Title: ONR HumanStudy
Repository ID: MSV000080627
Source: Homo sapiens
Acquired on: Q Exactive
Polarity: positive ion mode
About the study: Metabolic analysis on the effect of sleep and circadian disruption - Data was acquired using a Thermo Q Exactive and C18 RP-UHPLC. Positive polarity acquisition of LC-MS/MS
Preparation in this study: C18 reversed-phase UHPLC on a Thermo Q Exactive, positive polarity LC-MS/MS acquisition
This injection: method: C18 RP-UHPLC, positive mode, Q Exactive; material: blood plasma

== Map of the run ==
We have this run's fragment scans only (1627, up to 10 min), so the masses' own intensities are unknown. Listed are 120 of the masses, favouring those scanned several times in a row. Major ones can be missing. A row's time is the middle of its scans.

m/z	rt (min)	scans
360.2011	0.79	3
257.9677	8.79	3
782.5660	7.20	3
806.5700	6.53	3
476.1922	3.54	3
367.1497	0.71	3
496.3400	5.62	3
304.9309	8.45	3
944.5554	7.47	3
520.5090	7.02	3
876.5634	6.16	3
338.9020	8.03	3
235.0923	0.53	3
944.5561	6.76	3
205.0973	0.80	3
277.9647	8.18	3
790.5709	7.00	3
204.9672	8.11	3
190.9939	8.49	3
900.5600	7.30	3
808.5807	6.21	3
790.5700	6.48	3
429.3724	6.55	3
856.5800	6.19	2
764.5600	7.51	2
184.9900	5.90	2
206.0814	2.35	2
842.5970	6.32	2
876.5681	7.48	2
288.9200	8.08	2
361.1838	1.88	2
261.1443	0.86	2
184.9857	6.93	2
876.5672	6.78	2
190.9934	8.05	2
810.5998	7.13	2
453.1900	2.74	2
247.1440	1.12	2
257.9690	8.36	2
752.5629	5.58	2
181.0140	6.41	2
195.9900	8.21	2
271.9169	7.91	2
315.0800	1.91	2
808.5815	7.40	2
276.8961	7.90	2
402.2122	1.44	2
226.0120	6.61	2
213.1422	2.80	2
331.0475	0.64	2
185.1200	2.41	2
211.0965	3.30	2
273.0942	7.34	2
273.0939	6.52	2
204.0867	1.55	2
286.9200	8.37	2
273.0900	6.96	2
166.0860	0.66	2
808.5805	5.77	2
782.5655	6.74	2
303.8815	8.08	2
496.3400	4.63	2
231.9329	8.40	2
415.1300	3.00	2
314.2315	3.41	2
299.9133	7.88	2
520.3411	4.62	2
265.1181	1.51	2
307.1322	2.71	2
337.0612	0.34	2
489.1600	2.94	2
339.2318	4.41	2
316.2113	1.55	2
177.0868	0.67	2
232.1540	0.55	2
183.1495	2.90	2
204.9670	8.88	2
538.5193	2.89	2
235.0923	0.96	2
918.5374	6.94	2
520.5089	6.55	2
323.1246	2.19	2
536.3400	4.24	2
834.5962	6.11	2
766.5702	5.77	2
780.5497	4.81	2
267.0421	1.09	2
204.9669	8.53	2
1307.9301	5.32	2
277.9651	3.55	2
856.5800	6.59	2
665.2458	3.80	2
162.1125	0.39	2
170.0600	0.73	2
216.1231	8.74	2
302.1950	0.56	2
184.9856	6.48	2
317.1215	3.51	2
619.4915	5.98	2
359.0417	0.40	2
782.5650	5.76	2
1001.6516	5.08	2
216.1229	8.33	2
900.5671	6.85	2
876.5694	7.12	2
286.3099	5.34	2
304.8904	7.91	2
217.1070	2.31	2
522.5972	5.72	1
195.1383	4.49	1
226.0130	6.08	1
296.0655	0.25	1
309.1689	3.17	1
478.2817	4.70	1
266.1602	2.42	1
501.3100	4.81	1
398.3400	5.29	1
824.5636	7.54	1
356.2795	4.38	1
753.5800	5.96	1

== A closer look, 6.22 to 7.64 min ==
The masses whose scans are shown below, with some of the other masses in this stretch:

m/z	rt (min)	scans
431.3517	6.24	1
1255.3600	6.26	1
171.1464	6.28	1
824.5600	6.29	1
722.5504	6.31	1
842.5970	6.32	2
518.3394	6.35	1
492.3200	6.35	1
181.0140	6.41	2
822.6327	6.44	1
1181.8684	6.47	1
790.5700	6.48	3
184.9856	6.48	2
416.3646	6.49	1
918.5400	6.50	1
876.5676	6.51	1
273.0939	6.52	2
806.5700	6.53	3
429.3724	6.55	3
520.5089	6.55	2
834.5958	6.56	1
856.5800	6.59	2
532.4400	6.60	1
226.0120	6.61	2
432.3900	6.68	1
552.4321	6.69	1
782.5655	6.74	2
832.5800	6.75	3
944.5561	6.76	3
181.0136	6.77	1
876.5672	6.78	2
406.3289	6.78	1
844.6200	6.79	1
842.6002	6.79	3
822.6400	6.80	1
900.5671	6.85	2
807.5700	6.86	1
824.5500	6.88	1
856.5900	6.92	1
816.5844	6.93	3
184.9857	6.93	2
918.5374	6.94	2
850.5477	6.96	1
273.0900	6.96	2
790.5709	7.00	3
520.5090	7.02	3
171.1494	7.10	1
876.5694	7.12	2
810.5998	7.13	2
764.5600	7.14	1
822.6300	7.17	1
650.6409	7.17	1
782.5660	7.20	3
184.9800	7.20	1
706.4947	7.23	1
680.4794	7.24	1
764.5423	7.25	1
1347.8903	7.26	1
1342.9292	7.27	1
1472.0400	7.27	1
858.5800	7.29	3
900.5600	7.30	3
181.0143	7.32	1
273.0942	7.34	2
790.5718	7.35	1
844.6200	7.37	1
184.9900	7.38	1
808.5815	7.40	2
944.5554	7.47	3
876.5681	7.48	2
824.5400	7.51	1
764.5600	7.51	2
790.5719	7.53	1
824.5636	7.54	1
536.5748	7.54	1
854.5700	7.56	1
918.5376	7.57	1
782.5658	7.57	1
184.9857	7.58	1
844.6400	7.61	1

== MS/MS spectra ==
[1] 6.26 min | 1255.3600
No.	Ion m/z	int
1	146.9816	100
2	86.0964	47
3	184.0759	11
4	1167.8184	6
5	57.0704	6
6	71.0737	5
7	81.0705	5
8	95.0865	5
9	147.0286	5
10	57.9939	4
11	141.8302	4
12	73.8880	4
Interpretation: Low-mass fragments fit 86.0964 C5H12N+, 81.0705 C6H9+, 57.0704 C4H9+.

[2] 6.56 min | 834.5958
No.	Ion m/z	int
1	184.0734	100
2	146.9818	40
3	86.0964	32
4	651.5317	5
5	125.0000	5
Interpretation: [M+H]+ of PC 40:6, C48H84NO8P.
Peak assignments:
  86.0964 C5H12N+
  125.0000 C2H6O4P+
  184.0734 C5H15NO4P+

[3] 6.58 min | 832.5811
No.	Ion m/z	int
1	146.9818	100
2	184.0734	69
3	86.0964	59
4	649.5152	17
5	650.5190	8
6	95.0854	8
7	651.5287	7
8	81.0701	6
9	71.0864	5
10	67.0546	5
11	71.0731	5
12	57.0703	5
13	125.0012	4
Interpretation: Likely formula C46H84NO8P ([M+Na]+, ion C46H84NNaO8P+). Class: Glycerophospholipids.
Peak assignments:
  57.0703 C4H9+
  67.0546 C5H7+
  71.0864 C5H11+
  81.0701 C6H9+
  86.0964 C5H12N+
  95.0854 C7H11+
  146.9818 C2H5NaO4P+

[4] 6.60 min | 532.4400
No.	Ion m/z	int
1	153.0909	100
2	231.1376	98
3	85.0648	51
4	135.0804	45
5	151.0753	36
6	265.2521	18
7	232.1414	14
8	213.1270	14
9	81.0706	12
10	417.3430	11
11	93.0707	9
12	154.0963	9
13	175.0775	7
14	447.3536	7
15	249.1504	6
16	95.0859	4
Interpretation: Likely formula C33H54O4 ([M+NH4]+, ion C33H58NO4+).
Peak assignments:
  81.0706 C6H9+
  85.0648 C5H9O+
  93.0707 C7H9+
  95.0859 C7H11+
  135.0804 C9H11O+
  151.0753 C9H11O2+
  153.0909 C9H13O2+
  213.1270 C15H17O+
  231.1376 C15H19O2+
  265.2521 C18H33O+

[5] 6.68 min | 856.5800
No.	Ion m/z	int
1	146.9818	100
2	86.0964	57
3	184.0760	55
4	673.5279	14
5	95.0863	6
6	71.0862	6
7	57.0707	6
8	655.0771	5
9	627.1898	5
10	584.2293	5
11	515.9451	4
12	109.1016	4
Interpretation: Appears at about the same time as scan 2, and the two masses fit one molecule, C48H84NO8P, as [M+H]+ there and [M+Na]+ here. Tentatively the lipid PC 40:6 (C48H84NO8P, [M+Na]+).
Peak assignments:
  57.0707 C4H9+
  71.0862 C5H11+
  86.0964 C5H12N+
  95.0863 C7H11+
  109.1016 C8H13+
  146.9818 C2H5NaO4P+
  184.0760 C12H10NO+

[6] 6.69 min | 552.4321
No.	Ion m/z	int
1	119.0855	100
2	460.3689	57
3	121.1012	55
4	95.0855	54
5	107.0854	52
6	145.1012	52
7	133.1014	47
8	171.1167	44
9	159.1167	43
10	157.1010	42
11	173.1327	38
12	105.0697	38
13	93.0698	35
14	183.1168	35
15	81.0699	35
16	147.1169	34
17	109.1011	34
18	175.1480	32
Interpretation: Low-mass fragments fit 173.1327 C13H17+, 171.1167 C13H15+, 159.1167 C12H15+, 157.1010 C12H13+, 147.1169 C11H15+, 145.1012 C11H13+, 133.1014 C10H13+, 121.1012 C9H13+, 119.0855 C9H11+, 109.1011 C8H13+, 107.0854 C8H11+, 105.0697 C8H9+, 95.0855 C7H11+, 93.0698 C7H9+, 81.0699 C6H9+.

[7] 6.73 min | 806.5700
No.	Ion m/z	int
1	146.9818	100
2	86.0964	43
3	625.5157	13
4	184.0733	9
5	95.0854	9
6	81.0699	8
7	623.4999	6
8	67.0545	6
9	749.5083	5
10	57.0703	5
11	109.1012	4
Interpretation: Likely formula C44H82NO8P ([M+Na]+, ion C44H82NNaO8P+). Class: Glycerophospholipids.
Peak assignments:
  57.0703 C4H9+
  67.0545 C5H7+
  81.0699 C6H9+
  86.0964 C5H12N+
  95.0854 C7H11+
  109.1012 C8H13+
  146.9818 C2H5NaO4P+
  749.5083 C41H75NaO8P+ loss of C3H7N

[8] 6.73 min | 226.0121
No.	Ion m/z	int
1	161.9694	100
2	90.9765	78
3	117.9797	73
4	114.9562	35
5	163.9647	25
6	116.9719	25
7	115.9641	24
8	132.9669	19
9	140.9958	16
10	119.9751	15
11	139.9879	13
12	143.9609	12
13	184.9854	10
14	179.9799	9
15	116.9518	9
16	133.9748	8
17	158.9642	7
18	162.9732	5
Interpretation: Reads as inorganic or metal-containing ion.

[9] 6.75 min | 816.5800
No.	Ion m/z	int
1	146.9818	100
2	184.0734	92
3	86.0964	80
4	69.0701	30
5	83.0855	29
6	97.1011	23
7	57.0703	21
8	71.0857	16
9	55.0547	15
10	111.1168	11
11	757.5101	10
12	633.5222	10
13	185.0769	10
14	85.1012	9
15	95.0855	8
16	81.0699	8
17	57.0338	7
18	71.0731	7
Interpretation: Low-mass fragments fit 111.1168 C8H15+, 97.1011 C7H13+, 95.0855 C7H11+, 86.0964 C5H12N+, 85.1012 C6H13+, 83.0855 C6H11+, 81.0699 C6H9+, 71.0857 C5H11+, 69.0701 C5H9+, 57.0703 C4H9+, 57.0338 C3H5O+, 55.0547 C4H7+.

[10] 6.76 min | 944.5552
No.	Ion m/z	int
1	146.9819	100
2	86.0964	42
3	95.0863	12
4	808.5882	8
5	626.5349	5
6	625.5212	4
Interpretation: Low-mass fragments fit 95.0863 C7H11+, 86.0964 C5H12N+. Often a marker: 86.0964 (leucine or isoleucine immonium); isomers are possible.

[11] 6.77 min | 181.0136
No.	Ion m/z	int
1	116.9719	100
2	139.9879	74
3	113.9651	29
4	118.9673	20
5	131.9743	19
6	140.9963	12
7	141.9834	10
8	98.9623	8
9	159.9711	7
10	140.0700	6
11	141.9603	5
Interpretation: Reads as inorganic or metal-containing ion.

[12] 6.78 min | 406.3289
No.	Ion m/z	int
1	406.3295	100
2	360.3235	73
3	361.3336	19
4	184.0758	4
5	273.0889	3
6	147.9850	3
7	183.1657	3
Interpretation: Tentative composition C23H45NNaO3+.
Peak assignments:
  360.3235 C22H43NNaO+ loss of CH2O2
  406.3295 C23H45NNaO3+ (precursor)

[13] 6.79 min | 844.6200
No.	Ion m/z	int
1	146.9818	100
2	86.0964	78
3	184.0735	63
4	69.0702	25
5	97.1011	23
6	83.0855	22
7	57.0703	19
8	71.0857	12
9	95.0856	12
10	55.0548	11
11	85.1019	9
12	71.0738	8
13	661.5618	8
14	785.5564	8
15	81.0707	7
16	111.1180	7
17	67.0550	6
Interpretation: Tentatively the lipid PC O-40:5 (C48H88NO7P, [M+Na]+). Another ion of the same compound would help confirm this.
Peak assignments:
  55.0548 C4H7+
  57.0703 C4H9+
  67.0550 C5H7+
  69.0702 C5H9+
  71.0857 C5H11+
  81.0707 C6H9+
  83.0855 C6H11+
  85.1019 C6H13+
  86.0964 C5H12N+
  95.0856 C7H11+
  97.1011 C7H13+
  146.9818 C2H5NaO4P+

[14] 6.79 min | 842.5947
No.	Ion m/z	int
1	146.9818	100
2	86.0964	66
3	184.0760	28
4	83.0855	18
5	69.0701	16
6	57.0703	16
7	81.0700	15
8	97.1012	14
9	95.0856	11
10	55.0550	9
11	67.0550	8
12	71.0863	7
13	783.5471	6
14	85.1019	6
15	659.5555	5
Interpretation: Tentative composition C46H85NO10P+.
Peak assignments:
  55.0550 C4H7+
  57.0703 C4H9+
  67.0550 C5H7+
  69.0701 C5H9+
  71.0863 C5H11+
  81.0700 C6H9+
  83.0855 C6H11+
  85.1019 C6H13+
  86.0964 C5H12N+
  95.0856 C7H11+
  97.1012 C7H13+
  184.0760 C12H10NO+

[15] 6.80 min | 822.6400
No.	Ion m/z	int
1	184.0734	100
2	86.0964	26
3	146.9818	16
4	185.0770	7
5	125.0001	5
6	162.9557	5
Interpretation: Appears at about the same time as scan 13, and the two masses fit one molecule, C48H88NO7P, as [M+Na]+ there and [M+H]+ here. Probably PC O-40:5, C48H88NO7P, as [M+H]+.
Peak assignments:
  86.0964 C5H12N+
  125.0001 C2H6O4P+
  184.0734 C5H15NO4P+

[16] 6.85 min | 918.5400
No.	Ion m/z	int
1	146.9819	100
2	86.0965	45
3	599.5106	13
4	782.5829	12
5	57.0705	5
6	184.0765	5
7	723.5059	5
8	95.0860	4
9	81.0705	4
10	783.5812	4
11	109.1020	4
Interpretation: Low-mass fragments fit 86.0965 C5H12N+, 57.0705 C4H9+. Often a marker: 86.0965 (leucine or isoleucine immonium); isomers are possible.

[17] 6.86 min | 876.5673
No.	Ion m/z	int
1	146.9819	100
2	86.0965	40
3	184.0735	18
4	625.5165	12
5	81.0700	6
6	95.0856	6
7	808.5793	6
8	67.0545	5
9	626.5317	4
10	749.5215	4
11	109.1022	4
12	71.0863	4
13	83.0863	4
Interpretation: Low-mass fragments fit 95.0856 C7H11+, 86.0965 C5H12N+, 81.0700 C6H9+, 67.0545 C5H7+.

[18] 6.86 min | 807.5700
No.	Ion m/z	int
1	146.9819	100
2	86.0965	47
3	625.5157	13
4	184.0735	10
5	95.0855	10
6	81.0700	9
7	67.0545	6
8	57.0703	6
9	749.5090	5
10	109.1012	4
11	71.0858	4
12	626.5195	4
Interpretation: Tentative composition C44H82NNaO8P+. The selected precursor is its M+1 isotope peak.

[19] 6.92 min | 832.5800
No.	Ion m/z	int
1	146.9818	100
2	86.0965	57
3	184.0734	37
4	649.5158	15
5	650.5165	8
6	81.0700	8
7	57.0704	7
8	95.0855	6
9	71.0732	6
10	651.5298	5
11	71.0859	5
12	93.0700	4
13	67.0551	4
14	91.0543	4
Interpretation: Likely formula C46H84NO8P ([M+Na]+, ion C46H84NNaO8P+). Class: Glycerophospholipids.
Peak assignments:
  57.0704 C4H9+
  67.0551 C5H7+
  71.0859 C5H11+
  81.0700 C6H9+
  86.0965 C5H12N+
  91.0543 C7H7+
  93.0700 C7H9+
  95.0855 C7H11+
  146.9818 C2H5NaO4P+

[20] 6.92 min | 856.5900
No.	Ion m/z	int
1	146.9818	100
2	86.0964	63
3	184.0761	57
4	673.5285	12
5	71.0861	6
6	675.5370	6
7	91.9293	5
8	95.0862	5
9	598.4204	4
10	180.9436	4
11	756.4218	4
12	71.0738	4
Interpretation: Low-mass fragments fit 86.0964 C5H12N+, 71.0861 C5H11+.

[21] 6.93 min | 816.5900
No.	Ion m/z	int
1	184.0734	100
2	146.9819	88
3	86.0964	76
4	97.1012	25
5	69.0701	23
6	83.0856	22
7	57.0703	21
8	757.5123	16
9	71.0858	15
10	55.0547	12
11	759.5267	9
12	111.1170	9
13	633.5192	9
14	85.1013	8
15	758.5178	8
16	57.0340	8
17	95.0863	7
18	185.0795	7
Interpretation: Tentative composition C48H83NO7P+. Another ion of the same compound would help confirm this.
Peak assignments:
  55.0547 C4H7+
  57.0340 C3H5O+
  57.0703 C4H9+
  69.0701 C5H9+
  71.0858 C5H11+
  83.0856 C6H11+
  85.1013 C6H13+
  86.0964 C5H12N+
  95.0863 C7H11+
  97.1012 C7H13+
  111.1170 C8H15+
  184.0734 C5H15NO4P+
  757.5123 C45H74O7P+ loss of C3H9N

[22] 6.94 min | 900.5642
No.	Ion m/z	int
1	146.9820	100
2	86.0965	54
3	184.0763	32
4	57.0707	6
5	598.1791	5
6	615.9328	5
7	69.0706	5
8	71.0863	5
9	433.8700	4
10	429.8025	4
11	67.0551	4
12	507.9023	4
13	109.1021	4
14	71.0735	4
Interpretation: Low-mass fragments fit 86.0965 C5H12N+, 57.0707 C4H9+. Often a marker: 86.0965 (leucine or isoleucine immonium); isomers are possible.

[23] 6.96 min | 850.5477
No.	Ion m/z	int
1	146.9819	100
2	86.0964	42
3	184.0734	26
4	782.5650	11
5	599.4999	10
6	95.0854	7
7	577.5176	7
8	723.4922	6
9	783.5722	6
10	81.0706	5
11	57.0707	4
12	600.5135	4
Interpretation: Low-mass fragments fit 95.0854 C7H11+, 86.0964 C5H12N+.

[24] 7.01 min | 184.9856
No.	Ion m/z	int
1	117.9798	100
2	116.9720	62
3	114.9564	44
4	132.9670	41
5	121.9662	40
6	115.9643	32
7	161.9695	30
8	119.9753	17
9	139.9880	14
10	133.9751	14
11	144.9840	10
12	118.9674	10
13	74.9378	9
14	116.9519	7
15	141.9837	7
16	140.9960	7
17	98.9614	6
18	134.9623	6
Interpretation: Reads as inorganic or metal-containing ion.

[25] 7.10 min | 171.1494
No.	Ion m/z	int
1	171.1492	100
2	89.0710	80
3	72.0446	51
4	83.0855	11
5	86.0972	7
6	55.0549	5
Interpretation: Likely formula C9H18N2O ([M+H]+, ion C9H19N2O+).
Peak assignments:
  55.0549 C4H7+
  72.0446 C3H6NO+ loss of C6H13N
  83.0855 C6H11+ loss of C3H8N2O
  86.0972 C5H12N+ loss of C4H7NO
  89.0710 C3H9N2O+ loss of C6H10
  171.1492 C9H19N2O+ (precursor)
Structure candidates for C9H18N2O [M+H]+, most likely first:
  3-Cyclohexyl-1,1-dimethylurea, CN(C)C(=O)NC1CCCCC1 0.28
  none of these 0.72

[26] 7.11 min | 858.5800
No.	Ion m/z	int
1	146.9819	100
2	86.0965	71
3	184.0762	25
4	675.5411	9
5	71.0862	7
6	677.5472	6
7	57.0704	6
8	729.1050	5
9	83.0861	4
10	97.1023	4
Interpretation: Tentative composition C46H85NO11P+. This scan alone may not settle the call. Much of the strong signal is not assigned to this ion.

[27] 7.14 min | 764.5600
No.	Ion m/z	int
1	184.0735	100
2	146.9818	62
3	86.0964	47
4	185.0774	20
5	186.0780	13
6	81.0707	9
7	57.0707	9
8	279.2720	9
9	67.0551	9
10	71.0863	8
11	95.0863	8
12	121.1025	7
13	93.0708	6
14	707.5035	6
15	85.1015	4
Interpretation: Tentative composition C42H80NNaO7P+. Class: Glycerophospholipids.
Peak assignments:
  57.0707 C4H9+
  67.0551 C5H7+
  71.0863 C5H11+
  81.0707 C6H9+
  85.1015 C6H13+
  86.0964 C5H12N+
  93.0708 C7H9+
  95.0863 C7H11+
  146.9818 C2H5NaO4P+

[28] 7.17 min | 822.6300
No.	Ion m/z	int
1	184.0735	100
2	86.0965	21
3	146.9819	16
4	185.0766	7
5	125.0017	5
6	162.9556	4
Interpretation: Tentative composition C48H87NO7P+. The selected precursor is its M+2 isotope peak.

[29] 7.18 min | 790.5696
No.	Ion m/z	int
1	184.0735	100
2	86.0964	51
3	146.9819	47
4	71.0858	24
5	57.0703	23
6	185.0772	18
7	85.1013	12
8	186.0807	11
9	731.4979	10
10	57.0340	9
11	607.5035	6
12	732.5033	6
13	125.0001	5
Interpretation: Tentative composition C44H82NNaO7P+. Class: Glycerophospholipids.
Peak assignments:
  57.0340 C3H5O+
  57.0703 C4H9+
  71.0858 C5H11+
  85.1013 C6H13+
  86.0964 C5H12N+
  146.9819 C2H5NaO4P+
  731.4979 C41H73NaO7P+ loss of C3H9N

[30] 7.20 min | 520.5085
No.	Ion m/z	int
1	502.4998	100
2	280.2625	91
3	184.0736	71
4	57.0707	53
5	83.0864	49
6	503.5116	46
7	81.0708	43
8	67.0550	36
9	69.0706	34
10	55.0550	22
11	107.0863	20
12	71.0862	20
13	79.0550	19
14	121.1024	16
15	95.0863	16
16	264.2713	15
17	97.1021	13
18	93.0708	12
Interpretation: Neutral losses: H2O to 502.4998. Low-mass fragments fit 107.0863 C8H11+, 95.0863 C7H11+, 83.0864 C6H11+, 79.0550 C6H7+, 71.0862 C5H11+, 69.0706 C5H9+, 67.0550 C5H7+, 57.0707 C4H9+, 55.0550 C4H7+.

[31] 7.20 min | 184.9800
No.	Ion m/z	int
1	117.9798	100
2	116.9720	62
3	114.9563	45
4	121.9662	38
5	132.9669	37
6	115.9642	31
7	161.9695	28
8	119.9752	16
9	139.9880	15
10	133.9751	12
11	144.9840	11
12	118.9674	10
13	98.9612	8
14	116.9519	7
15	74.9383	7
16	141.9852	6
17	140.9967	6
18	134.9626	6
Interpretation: Reads as inorganic or metal-containing ion.

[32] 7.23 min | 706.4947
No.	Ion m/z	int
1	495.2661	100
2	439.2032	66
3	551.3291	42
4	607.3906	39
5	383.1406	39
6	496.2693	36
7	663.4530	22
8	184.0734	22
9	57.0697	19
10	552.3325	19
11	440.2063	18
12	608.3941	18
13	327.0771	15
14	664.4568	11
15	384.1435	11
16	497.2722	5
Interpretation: Low-mass fragments fit 57.0697 C4H9+. Candidate ion formulas, none certain: C37H74NO7P2+, score 0.27.

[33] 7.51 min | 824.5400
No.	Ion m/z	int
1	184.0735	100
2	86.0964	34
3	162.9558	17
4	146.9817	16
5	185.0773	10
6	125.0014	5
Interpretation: Tentative composition C45H79NO10P+.
Peak assignments:
  86.0964 C5H12N+
  184.0735 C5H15NO4P+

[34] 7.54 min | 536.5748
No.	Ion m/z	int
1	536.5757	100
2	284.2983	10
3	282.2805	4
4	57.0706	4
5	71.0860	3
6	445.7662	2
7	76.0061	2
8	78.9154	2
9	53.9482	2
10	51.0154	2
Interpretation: Tentative composition C36H74NO+.

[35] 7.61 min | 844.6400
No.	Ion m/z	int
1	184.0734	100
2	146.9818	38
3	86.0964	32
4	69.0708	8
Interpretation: Low-mass fragments fit 86.0964 C5H12N+, 69.0708 C5H9+.

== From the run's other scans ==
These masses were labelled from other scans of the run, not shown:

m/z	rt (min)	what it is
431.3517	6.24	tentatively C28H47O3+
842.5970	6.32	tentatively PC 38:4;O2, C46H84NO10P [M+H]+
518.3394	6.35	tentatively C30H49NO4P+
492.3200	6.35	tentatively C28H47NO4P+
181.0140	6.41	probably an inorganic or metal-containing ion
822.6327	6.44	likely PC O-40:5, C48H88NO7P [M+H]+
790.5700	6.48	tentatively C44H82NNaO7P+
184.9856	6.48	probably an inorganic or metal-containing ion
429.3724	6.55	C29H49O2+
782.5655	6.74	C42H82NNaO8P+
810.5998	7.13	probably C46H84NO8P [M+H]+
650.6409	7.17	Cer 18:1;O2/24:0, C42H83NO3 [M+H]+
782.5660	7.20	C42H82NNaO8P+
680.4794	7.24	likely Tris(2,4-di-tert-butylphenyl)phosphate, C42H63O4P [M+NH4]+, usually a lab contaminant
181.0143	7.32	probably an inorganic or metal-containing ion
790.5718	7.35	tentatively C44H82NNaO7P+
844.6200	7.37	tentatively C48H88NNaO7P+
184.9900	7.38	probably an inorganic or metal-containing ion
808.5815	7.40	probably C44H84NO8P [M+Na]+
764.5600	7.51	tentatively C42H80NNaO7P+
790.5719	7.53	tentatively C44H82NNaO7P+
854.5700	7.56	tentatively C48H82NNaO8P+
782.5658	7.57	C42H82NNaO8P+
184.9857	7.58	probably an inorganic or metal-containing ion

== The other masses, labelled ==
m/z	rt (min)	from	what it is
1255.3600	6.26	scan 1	unassigned
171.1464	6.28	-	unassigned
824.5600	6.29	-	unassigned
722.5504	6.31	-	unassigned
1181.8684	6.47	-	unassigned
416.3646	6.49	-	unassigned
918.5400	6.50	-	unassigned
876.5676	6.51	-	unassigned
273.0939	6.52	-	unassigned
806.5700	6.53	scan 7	probably C44H82NO8P [M+Na]+
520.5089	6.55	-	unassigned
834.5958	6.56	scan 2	PC 40:6, C48H84NO8P [M+H]+
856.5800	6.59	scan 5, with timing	probably [M+Na]+ of the molecule that gives 834.5958 (PC 40:6)
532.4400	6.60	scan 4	probably C33H54O4 [M+NH4]+
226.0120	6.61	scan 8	probably an inorganic or metal-containing ion
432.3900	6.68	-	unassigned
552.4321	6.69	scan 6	unassigned
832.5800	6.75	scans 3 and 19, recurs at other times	probably C46H84NO8P [M+Na]+ (perhaps background, or a peak's tail)
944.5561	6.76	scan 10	unassigned
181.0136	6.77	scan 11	probably an inorganic or metal-containing ion
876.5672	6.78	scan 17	unassigned
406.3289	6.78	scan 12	tentatively C23H45NNaO3+
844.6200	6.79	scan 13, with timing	probably [M+Na]+ of the molecule that gives 822.6400 (likely PC O-40:5)
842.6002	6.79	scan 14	tentatively C46H85NO10P+
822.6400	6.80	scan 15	likely PC O-40:5, C48H88NO7P [M+H]+
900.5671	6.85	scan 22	unassigned
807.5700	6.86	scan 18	perhaps an isotope peak of C44H82NNaO8P+
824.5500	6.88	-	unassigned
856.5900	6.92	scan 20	unassigned
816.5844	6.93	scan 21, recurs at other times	tentatively C48H83NO7P+ (perhaps background, or a peak's tail)
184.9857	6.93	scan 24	probably an inorganic or metal-containing ion
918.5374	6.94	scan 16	unassigned
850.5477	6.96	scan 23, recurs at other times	unassigned (perhaps background, or a peak's tail)
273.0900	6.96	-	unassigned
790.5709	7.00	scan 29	tentatively C44H82NNaO7P+
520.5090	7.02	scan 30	unassigned
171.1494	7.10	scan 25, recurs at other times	probably C9H18N2O [M+H]+ (perhaps background, or a peak's tail)
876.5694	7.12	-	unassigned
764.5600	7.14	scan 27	tentatively C42H80NNaO7P+
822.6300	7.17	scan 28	perhaps an isotope peak of C48H87NO7P+
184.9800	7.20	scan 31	probably an inorganic or metal-containing ion
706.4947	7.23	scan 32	unassigned
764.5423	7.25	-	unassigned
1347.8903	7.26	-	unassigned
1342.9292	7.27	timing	probably [2M+NH4]+ of the molecule that gives 680.4794 (likely Tris(2,4-di-tert-butylphenyl)phosphate), usually a lab contaminant
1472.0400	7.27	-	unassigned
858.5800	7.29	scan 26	tentatively C46H85NO11P+ (the spectrum may be mixed)
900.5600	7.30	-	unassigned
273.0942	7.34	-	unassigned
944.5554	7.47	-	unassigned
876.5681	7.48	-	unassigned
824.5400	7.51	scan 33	tentatively C45H79NO10P+
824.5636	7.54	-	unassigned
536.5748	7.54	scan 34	tentatively C36H74NO+
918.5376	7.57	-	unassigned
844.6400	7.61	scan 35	unassigned

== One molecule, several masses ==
- At 6.56 min, 2 masses probably come from one molecule, PC 40:6 (C48H84NO8P): 834.5958 [M+H]+ and 856.5800 [M+Na]+.
- At 6.80 min, 2 masses probably come from one molecule, likely PC O-40:5 (C48H88NO7P): 822.6400 [M+H]+ and 844.6200 [M+Na]+.
- At 7.24 min, 2 masses probably come from one molecule, likely Tris(2,4-di-tert-butylphenyl)phosphate (C42H63O4P), usually a lab contaminant: 680.4794 [M+NH4]+ and 1342.9292 [2M+NH4]+.